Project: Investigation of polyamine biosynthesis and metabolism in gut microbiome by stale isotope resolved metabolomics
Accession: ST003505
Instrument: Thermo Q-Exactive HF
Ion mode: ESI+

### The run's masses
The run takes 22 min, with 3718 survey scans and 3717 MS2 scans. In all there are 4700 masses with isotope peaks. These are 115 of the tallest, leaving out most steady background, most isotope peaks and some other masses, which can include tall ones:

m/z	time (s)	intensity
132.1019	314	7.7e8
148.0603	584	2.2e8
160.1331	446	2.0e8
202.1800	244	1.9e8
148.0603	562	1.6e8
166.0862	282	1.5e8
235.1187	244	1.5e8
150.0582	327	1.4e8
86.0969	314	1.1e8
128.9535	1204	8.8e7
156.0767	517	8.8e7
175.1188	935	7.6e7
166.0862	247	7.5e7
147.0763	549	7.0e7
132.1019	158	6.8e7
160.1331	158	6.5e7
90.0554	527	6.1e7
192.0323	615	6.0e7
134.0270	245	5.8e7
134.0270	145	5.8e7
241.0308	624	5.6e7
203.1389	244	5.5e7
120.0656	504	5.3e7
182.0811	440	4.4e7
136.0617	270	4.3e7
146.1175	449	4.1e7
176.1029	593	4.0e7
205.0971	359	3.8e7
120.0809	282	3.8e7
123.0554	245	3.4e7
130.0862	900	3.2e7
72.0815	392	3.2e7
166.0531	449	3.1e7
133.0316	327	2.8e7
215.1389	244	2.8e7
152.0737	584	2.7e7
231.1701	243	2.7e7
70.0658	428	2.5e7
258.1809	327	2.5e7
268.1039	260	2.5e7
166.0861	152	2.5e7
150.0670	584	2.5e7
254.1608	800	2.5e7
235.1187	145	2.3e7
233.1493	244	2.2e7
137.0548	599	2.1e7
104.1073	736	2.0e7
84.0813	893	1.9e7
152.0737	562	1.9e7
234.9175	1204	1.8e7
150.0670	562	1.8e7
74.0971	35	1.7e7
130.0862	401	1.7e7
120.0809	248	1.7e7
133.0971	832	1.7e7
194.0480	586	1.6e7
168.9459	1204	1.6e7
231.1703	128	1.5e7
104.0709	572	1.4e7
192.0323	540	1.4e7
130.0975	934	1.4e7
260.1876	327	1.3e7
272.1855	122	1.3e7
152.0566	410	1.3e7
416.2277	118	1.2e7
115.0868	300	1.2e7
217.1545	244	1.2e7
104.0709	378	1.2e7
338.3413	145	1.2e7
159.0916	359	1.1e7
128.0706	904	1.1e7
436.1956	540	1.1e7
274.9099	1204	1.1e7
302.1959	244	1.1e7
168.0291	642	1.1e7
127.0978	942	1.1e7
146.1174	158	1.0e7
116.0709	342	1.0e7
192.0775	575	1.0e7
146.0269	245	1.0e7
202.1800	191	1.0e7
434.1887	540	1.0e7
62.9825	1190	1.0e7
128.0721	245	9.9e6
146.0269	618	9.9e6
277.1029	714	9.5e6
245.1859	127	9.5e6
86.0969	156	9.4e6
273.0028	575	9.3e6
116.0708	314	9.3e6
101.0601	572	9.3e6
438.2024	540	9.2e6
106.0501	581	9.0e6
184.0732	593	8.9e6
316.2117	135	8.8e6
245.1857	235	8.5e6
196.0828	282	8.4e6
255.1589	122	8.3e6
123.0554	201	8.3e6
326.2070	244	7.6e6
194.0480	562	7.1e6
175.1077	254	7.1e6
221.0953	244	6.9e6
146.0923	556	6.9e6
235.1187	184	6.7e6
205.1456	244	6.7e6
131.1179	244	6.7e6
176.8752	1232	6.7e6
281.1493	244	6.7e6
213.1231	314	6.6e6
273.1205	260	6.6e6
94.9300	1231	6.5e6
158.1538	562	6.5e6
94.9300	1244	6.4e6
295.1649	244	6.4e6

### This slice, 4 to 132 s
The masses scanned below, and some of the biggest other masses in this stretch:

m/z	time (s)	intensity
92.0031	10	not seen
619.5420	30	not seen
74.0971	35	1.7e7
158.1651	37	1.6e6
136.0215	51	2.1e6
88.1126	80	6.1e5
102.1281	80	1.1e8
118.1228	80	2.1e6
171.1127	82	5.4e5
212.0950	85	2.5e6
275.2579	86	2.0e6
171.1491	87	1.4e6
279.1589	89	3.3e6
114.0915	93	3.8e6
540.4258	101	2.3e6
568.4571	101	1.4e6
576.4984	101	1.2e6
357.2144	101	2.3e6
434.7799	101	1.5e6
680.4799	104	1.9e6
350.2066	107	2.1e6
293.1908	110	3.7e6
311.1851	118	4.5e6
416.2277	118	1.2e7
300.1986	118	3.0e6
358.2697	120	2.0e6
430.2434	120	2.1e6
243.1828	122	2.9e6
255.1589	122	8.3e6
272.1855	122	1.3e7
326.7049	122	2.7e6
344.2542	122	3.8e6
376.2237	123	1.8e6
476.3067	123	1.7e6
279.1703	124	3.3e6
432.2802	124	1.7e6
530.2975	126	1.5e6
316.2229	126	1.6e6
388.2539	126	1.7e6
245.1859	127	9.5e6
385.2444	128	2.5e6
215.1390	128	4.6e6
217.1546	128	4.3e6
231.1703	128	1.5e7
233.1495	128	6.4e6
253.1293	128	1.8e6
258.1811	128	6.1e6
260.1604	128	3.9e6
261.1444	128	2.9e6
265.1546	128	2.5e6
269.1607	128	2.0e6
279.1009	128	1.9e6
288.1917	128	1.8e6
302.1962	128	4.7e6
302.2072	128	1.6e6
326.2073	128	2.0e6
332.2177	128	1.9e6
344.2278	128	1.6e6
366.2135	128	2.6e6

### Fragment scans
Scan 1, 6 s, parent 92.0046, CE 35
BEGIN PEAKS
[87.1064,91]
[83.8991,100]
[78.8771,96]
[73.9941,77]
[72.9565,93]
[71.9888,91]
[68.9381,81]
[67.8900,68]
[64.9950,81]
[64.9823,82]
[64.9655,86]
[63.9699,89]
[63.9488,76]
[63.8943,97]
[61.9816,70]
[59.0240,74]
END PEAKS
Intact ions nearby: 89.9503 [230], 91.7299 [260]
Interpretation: Reads as inorganic or metal-containing ion.

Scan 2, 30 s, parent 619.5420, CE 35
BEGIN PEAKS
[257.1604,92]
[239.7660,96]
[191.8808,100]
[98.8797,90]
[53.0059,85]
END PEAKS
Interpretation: Reads as inorganic or metal-containing ion.

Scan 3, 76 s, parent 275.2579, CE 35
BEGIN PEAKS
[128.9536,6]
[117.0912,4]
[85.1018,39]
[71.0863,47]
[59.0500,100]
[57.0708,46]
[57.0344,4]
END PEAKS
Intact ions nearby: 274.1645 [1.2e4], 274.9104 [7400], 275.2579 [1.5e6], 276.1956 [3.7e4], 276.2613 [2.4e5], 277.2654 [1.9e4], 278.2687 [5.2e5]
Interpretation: Ion C16H35O3+, likely [M+H]+ of C16H34O3; structure open.
Peaks: 117.0912 = C6H13O2+ | 85.1018 = C6H13+ | 71.0863 = C5H11+ | 59.0500 = C3H7O+ | 57.0708 = C4H9+ | 57.0344 = C3H5O+
Chance of each structure for C16H34O3 [M+H]+: 1-(1-decoxypropan-2-yloxy)propan-2-ol, CCCCCCCCCCOCC(C)OCC(C)O: 0.11 | CC(C)CCCC(C)CCOCC(C)OCC(C)O (in silico): 0.08 | none of these: 0.81

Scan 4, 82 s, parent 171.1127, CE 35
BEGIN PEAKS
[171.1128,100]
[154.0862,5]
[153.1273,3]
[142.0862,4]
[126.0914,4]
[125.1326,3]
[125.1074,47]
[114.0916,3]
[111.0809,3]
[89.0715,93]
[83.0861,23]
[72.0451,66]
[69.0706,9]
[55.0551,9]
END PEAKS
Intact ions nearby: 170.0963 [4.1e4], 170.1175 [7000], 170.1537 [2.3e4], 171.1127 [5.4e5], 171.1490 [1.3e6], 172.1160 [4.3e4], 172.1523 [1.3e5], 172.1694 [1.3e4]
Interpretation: Ion formula C8H15N2O2+; adduct and structure open.
Peaks: 171.1128 = C8H15N2O2+ (precursor) | 154.0862 = C8H12NO2+ (loss of NH3) | 142.0862 = C7H12NO2+ (loss of CH3N) | 125.1074 = C7H13N2+ (loss of CH2O2) | 89.0715 = C3H9N2O+ (loss of C5H6O) | 83.0861 = C6H11+ (loss of C2H4N2O2) | 72.0451 = C3H6NO+ (loss of C5H9NO) | 69.0706 = C5H9+ | 55.0551 = C4H7+

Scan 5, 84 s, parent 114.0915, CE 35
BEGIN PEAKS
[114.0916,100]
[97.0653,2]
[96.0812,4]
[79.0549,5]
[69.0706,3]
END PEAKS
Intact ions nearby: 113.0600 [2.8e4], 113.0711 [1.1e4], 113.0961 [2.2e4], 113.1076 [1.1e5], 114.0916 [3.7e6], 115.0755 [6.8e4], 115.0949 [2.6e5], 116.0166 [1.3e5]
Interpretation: Ion C6H12NO+, likely [M+H]+ of C6H11NO; structure open.
Peaks: 114.0916 = C6H12NO+ (precursor) | 97.0653 = C6H9O+ (loss of NH3) | 96.0812 = C6H10N+ (loss of H2O) | 79.0549 = C6H7+ (loss of H2O + NH3) | 69.0706 = C5H9+ (loss of CH3NO)
Chance of each structure for C6H11NO [M+H]+: Caprolactam, OC1=NCCCCC1: 0.36 | none of these: 0.64

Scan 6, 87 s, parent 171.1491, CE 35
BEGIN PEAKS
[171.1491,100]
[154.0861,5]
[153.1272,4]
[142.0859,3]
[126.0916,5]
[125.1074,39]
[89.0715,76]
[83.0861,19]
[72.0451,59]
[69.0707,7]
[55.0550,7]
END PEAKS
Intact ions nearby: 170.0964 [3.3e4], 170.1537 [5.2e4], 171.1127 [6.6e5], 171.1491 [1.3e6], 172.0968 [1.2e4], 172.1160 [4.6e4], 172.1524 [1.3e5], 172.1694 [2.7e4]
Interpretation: Ion C9H19N2O+, likely [M+H]+ of C9H18N2O; structure open.
Peaks: 171.1491 = C9H19N2O+ (precursor) | 126.0916 = C7H12NO+ (loss of C2H7N) | 125.1074 = C7H13N2+ (loss of C2H6O) | 89.0715 = C3H9N2O+ (loss of C6H10) | 83.0861 = C6H11+ (loss of C3H8N2O) | 72.0451 = C3H6NO+ (loss of C6H13N) | 69.0707 = C5H9+ | 55.0550 = C4H7+
Chance of each structure for C9H18N2O [M+H]+: 3-Cyclohexyl-1,1-dimethylurea, CN(C)C(=O)NC1CCCCC1: 0.33 | none of these: 0.67

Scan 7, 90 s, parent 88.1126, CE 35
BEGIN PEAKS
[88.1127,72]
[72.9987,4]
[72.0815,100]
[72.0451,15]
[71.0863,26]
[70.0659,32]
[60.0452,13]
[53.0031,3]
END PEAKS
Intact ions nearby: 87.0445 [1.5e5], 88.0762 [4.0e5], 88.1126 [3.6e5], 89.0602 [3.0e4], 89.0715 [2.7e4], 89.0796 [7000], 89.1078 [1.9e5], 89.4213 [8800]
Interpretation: Ion C5H14N+, likely [M+H]+ of C5H13N; structure open. Class: Organonitrogen compounds. The spectrum may be mixed.
Peaks: 88.1127 = C5H14N+ (precursor) | 72.0815 = C4H10N+ (loss of CH4) | 71.0863 = C5H11+ (loss of NH3)
Chance of each structure for C5H13N [M+H]+: Isoamylamine, CC(C)CCN: 0.20 | 2-Amino-3-methylbutane, CC(C)C(C)N: 0.05 | none of these: 0.75

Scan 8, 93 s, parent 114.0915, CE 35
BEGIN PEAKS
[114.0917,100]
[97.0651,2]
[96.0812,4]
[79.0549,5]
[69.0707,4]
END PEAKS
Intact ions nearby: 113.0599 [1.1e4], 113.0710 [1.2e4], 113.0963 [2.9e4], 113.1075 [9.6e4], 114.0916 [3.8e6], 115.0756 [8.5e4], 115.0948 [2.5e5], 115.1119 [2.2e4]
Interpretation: Ion C6H12NO+, likely [M+H]+ of C6H11NO; structure open.
Peaks: 114.0917 = C6H12NO+ (precursor) | 97.0651 = C6H9O+ (loss of NH3) | 96.0812 = C6H10N+ (loss of H2O) | 79.0549 = C6H7+ (loss of H2O + NH3) | 69.0707 = C5H9+ (loss of CH3NO)
Chance of each structure for C6H11NO [M+H]+: Caprolactam, OC1=NCCCCC1: 0.36 | none of these: 0.64

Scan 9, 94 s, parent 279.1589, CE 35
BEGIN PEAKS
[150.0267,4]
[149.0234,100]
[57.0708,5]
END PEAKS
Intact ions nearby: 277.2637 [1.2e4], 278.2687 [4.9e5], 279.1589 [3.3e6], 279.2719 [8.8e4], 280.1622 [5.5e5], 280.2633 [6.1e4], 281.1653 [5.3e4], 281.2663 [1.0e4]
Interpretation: Tentatively Dibutyl phthalate, CCCCOC(=O)c1ccccc1C(=O)OCCCC or a related isomer (C16H22O4, [M+H]+). Class: Benzene and substituted derivatives.
Peaks: 149.0234 = C8H5O3+ | 57.0708 = C4H9+

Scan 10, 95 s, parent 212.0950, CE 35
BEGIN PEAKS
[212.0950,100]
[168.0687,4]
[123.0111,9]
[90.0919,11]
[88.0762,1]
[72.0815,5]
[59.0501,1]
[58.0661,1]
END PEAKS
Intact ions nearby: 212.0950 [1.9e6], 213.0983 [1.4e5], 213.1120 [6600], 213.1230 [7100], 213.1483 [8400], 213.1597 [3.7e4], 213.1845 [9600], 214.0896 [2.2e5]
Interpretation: Ion formula C7H18NO4S+; adduct and structure open. Class: Organic sulfonic acids and derivatives.
Peaks: 212.0950 = C7H18NO4S+ (precursor) | 168.0687 = C5H14NO3S+ (loss of C2H4O) | 123.0111 = C3H7O3S+ (loss of C4H11NO) | 90.0919 = C4H12NO+ | 88.0762 = C4H10NO+ | 72.0815 = C4H10N+ | 59.0501 = C3H7O+ | 58.0661 = C3H8N+

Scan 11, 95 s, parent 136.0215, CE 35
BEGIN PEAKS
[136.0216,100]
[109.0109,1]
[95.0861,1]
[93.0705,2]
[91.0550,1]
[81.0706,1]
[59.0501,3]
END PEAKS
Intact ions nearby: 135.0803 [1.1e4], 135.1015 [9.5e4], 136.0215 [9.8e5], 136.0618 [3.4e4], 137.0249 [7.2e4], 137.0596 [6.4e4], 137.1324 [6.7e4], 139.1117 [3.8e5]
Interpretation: Tentative composition C7H6NS+. This spectrum alone may not be enough to confirm it.

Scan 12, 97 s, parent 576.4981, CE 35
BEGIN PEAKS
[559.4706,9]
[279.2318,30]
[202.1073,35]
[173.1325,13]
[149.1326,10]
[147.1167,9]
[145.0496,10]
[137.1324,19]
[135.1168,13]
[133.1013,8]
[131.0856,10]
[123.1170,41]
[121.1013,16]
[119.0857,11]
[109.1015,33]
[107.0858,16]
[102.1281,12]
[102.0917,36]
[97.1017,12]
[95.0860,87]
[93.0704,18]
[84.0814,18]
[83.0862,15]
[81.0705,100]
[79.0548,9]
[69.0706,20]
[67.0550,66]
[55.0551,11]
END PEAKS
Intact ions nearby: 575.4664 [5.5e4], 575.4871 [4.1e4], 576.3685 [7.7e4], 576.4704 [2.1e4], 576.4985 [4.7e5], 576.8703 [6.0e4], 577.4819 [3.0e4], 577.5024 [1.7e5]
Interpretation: Tentative composition C36H66NO4+.
Peaks: 279.2318 = C18H31O2+ | 202.1073 = C9H16NO4+ | 173.1325 = C13H17+ | 149.1326 = C11H17+ | 147.1167 = C11H15+ | 145.0496 = C6H9O4+ | 137.1324 = C10H17+ | 135.1168 = C10H15+ | 133.1013 = C10H13+ | 131.0856 = C10H11+ | 123.1170 = C9H15+ | 121.1013 = C9H13+ | 119.0857 = C9H11+ | 109.1015 = C8H13+ | 107.0858 = C8H11+ | 97.1017 = C7H13+ | 95.0860 = C7H11+ | 93.0704 = C7H9+ | 83.0862 = C6H11+ | 81.0705 = C6H9+ | 79.0548 = C6H7+ | 69.0706 = C5H9+ | 67.0550 = C5H7+ | 55.0551 = C4H7+

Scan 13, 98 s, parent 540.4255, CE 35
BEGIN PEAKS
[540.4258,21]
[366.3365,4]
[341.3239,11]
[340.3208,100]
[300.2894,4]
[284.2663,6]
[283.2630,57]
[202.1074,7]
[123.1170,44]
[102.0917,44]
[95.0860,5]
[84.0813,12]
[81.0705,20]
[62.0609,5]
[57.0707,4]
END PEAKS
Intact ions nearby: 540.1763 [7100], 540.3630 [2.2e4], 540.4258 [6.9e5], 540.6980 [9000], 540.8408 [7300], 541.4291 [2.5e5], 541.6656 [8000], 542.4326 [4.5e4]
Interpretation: Ion C31H58NO6+, likely [M+H]+ of C31H57NO6; structure open.

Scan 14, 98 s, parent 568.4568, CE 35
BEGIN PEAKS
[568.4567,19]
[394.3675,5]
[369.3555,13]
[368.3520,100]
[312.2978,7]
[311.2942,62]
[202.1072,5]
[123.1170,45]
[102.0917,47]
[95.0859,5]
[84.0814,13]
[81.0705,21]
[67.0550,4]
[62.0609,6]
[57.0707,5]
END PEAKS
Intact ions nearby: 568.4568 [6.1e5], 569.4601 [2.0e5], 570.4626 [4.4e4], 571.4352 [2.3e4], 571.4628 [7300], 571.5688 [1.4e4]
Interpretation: Ion C33H62NO6+, likely [M+H]+ of C33H61NO6; structure open.

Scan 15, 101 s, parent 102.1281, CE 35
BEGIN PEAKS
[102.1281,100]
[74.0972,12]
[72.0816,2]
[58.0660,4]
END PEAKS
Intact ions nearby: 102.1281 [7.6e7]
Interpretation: Likely Triethylamine, CCN(CC)CC (C6H15N, [M+H]+). Class: Organonitrogen compounds.
Peaks: 102.1281 = C6H16N+ (precursor) | 74.0972 = C4H12N+ (loss of C2H4) | 72.0816 = C4H10N+ (loss of C2H6) | 58.0660 = C3H8N+ (loss of C3H8)
Chance of each structure for C6H15N [M+H]+: Triethylamine, CCN(CC)CC: 0.77 | none of these: 0.23

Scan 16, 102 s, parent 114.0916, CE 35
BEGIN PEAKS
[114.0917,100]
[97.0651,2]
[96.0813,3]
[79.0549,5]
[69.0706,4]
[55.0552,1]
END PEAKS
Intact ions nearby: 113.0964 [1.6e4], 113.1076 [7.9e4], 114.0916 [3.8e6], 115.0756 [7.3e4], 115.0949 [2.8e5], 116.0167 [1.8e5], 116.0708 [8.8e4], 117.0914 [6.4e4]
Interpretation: Likely Caprolactam, OC1=NCCCCC1 or a close isomer (C6H11NO, [M+H]+).
Peaks: 114.0917 = C6H12NO+ (precursor) | 97.0651 = C6H9O+ (loss of NH3) | 96.0813 = C6H10N+ (loss of H2O) | 79.0549 = C6H7+ (loss of H2O + NH3) | 69.0706 = C5H9+ (loss of CH3NO) | 55.0552 = C4H7+ (loss of C2H5NO)
Chance of each structure for C6H11NO [M+H]+: Caprolactam, OC1=NCCCCC1: 0.36 | Cyclohexanone oxime, ON=C1CCCCC1: 0.07 | none of these: 0.57

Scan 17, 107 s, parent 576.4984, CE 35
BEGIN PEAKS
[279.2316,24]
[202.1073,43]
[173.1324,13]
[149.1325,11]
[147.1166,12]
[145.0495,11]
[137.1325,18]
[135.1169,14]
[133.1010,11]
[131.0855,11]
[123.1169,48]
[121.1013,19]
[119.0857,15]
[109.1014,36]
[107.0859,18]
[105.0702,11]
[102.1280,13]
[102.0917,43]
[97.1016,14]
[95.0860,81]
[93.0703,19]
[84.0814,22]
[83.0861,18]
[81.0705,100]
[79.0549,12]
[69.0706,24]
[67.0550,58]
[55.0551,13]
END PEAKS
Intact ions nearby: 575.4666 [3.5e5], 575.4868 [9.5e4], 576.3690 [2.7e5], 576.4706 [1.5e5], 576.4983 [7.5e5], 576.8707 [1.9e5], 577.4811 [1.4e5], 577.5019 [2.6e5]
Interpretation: Tentative composition C36H66NO4+.
Peaks: 202.1073 = C9H16NO4+ | 173.1324 = C13H17+ | 149.1325 = C11H17+ | 147.1166 = C11H15+ | 145.0495 = C6H9O4+ | 137.1325 = C10H17+ | 135.1169 = C10H15+ | 133.1010 = C10H13+ | 131.0855 = C10H11+ | 123.1169 = C9H15+ | 121.1013 = C9H13+ | 119.0857 = C9H11+ | 109.1014 = C8H13+ | 107.0859 = C8H11+ | 105.0702 = C8H9+ | 97.1016 = C7H13+ | 95.0860 = C7H11+ | 93.0703 = C7H9+ | 83.0861 = C6H11+ | 81.0705 = C6H9+ | 79.0549 = C6H7+ | 69.0706 = C5H9+ | 67.0550 = C5H7+ | 55.0551 = C4H7+

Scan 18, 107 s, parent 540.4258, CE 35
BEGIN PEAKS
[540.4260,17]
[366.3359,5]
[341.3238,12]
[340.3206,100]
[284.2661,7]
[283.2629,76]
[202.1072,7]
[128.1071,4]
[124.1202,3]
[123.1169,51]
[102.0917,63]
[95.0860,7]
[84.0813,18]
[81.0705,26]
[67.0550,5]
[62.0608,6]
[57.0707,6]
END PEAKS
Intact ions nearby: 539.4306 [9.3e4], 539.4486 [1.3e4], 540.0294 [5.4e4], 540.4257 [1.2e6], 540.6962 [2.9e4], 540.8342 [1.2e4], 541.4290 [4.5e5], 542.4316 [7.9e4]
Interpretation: Ion C31H58NO6+, likely [M+H]+ of C31H57NO6; structure open.

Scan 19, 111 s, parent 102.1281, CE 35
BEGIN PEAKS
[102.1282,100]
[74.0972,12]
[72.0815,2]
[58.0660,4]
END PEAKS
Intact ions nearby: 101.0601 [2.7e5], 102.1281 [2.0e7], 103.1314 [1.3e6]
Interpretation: Likely Triethylamine, CCN(CC)CC (C6H15N, [M+H]+). Class: Organonitrogen compounds.
Peaks: 102.1282 = C6H16N+ (precursor) | 74.0972 = C4H12N+ (loss of C2H4) | 72.0815 = C4H10N+ (loss of C2H6) | 58.0660 = C3H8N+ (loss of C3H8)
Chance of each structure for C6H15N [M+H]+: Triethylamine, CCN(CC)CC: 0.77 | none of these: 0.23

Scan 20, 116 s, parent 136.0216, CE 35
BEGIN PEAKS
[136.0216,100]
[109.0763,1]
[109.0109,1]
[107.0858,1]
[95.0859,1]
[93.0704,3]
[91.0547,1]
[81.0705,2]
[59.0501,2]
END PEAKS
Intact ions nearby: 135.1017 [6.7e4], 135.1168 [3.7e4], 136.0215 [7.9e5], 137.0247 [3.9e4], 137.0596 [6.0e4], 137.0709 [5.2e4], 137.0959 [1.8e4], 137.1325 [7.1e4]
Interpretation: Tentative composition C7H6NS+. This spectrum alone may not be enough to confirm it.

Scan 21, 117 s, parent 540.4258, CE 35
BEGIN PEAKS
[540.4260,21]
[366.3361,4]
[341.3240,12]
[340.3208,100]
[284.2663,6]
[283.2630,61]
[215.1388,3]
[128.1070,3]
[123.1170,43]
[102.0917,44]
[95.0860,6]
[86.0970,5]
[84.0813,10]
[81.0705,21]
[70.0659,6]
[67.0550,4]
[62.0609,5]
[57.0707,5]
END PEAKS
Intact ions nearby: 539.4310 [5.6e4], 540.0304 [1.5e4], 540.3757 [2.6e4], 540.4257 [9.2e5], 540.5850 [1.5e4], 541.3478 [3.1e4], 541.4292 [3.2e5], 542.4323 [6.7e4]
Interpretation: Ion C31H58NO6+, likely [M+H]+ of C31H57NO6; structure open.

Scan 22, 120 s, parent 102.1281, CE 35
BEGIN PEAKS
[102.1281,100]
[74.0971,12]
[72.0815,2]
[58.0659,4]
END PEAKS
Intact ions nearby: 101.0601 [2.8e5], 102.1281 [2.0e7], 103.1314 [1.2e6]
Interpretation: Likely Triethylamine, CCN(CC)CC (C6H15N, [M+H]+). Class: Organonitrogen compounds.
Peaks: 102.1281 = C6H16N+ (precursor) | 74.0971 = C4H12N+ (loss of C2H4) | 72.0815 = C4H10N+ (loss of C2H6) | 58.0659 = C3H8N+ (loss of C3H8)
Chance of each structure for C6H15N [M+H]+: Triethylamine, CCN(CC)CC: 0.77 | none of these: 0.23

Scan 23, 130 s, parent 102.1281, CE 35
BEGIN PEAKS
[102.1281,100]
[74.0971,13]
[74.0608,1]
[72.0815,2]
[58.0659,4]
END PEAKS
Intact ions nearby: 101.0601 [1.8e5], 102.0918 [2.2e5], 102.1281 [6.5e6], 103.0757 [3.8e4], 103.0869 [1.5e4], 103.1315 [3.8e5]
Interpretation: Likely Triethylamine, CCN(CC)CC (C6H15N, [M+H]+). Class: Organonitrogen compounds.
Peaks: 102.1281 = C6H16N+ (precursor) | 74.0971 = C4H12N+ (loss of C2H4) | 72.0815 = C4H10N+ (loss of C2H6) | 58.0659 = C3H8N+ (loss of C3H8)
Chance of each structure for C6H15N [M+H]+: Triethylamine, CCN(CC)CC: 0.77 | none of these: 0.23

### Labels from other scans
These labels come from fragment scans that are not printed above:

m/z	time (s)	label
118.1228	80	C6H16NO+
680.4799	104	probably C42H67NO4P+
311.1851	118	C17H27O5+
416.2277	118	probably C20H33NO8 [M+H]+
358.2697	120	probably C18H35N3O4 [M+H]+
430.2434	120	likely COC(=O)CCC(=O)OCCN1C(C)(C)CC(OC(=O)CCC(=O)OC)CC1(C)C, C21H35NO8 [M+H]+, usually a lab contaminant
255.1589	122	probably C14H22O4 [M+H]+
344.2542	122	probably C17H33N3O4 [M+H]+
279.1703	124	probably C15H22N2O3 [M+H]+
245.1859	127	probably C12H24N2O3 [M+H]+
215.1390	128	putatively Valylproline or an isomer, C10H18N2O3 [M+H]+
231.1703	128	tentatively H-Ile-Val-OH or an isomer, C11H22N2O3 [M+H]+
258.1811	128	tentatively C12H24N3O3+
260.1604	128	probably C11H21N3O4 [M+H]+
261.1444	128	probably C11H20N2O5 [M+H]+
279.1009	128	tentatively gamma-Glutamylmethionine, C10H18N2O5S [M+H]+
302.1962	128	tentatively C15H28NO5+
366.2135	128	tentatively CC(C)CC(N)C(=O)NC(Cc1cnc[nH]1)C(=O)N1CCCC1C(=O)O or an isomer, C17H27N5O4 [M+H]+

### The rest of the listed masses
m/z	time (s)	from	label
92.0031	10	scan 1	probably an inorganic or metal-containing ion (not in the survey scan, so doubtful)
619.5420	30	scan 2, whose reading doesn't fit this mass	unlabelled
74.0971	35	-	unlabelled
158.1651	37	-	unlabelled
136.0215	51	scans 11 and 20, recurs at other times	tentatively C7H6NS+ (perhaps background, or a peak's tail)
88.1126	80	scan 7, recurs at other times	probably C5H13N [M+H]+ (the spectrum may be mixed) (perhaps background, or a peak's tail)
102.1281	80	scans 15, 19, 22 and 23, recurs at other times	likely Triethylamine, C6H15N [M+H]+, usually a lab contaminant (perhaps background, or a peak's tail)
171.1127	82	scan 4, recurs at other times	C8H15N2O2+ (perhaps background, or a peak's tail)
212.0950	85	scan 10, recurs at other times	C7H18NO4S+ (perhaps background, or a peak's tail)
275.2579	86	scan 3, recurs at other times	probably C16H34O3 [M+H]+ (perhaps background, or a peak's tail)
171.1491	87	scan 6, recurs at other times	probably C9H18N2O [M+H]+ (perhaps background, or a peak's tail)
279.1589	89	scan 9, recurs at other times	tentatively Dibutyl phthalate or an isomer, C16H22O4 [M+H]+, usually a lab contaminant (perhaps background, or a peak's tail)
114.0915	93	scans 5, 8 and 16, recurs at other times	likely Caprolactam or an isomer, C6H11NO [M+H]+, usually a lab contaminant (perhaps background, or a peak's tail)
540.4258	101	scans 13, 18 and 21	probably C31H57NO6 [M+H]+
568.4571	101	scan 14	probably C33H61NO6 [M+H]+
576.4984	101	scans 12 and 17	tentatively C36H66NO4+
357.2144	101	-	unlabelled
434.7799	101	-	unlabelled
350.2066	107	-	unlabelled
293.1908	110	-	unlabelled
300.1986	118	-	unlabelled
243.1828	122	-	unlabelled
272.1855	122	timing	probably [M+NH4]+ of the molecule that gives 255.1589 (C14H22O4)
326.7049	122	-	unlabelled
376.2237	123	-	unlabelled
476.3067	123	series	probably a PEG-type polymer or detergent, one of a series with steps of C2H4O
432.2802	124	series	probably a PEG-type polymer or detergent, one of a series with steps of C2H4O
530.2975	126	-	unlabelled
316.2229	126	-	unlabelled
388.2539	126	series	probably a PEG-type polymer or detergent, one of a series with steps of C2H4O
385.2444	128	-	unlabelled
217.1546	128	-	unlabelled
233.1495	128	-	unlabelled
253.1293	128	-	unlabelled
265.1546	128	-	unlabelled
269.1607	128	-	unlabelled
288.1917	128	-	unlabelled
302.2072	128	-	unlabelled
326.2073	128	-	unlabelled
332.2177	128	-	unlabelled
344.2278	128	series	probably a PEG-type polymer or detergent, one of a series with steps of C2H4O

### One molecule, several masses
- At 122 s, 2 masses probably come from one molecule, C14H22O4: 255.1589 [M+H]+ and 272.1855 [M+NH4]+.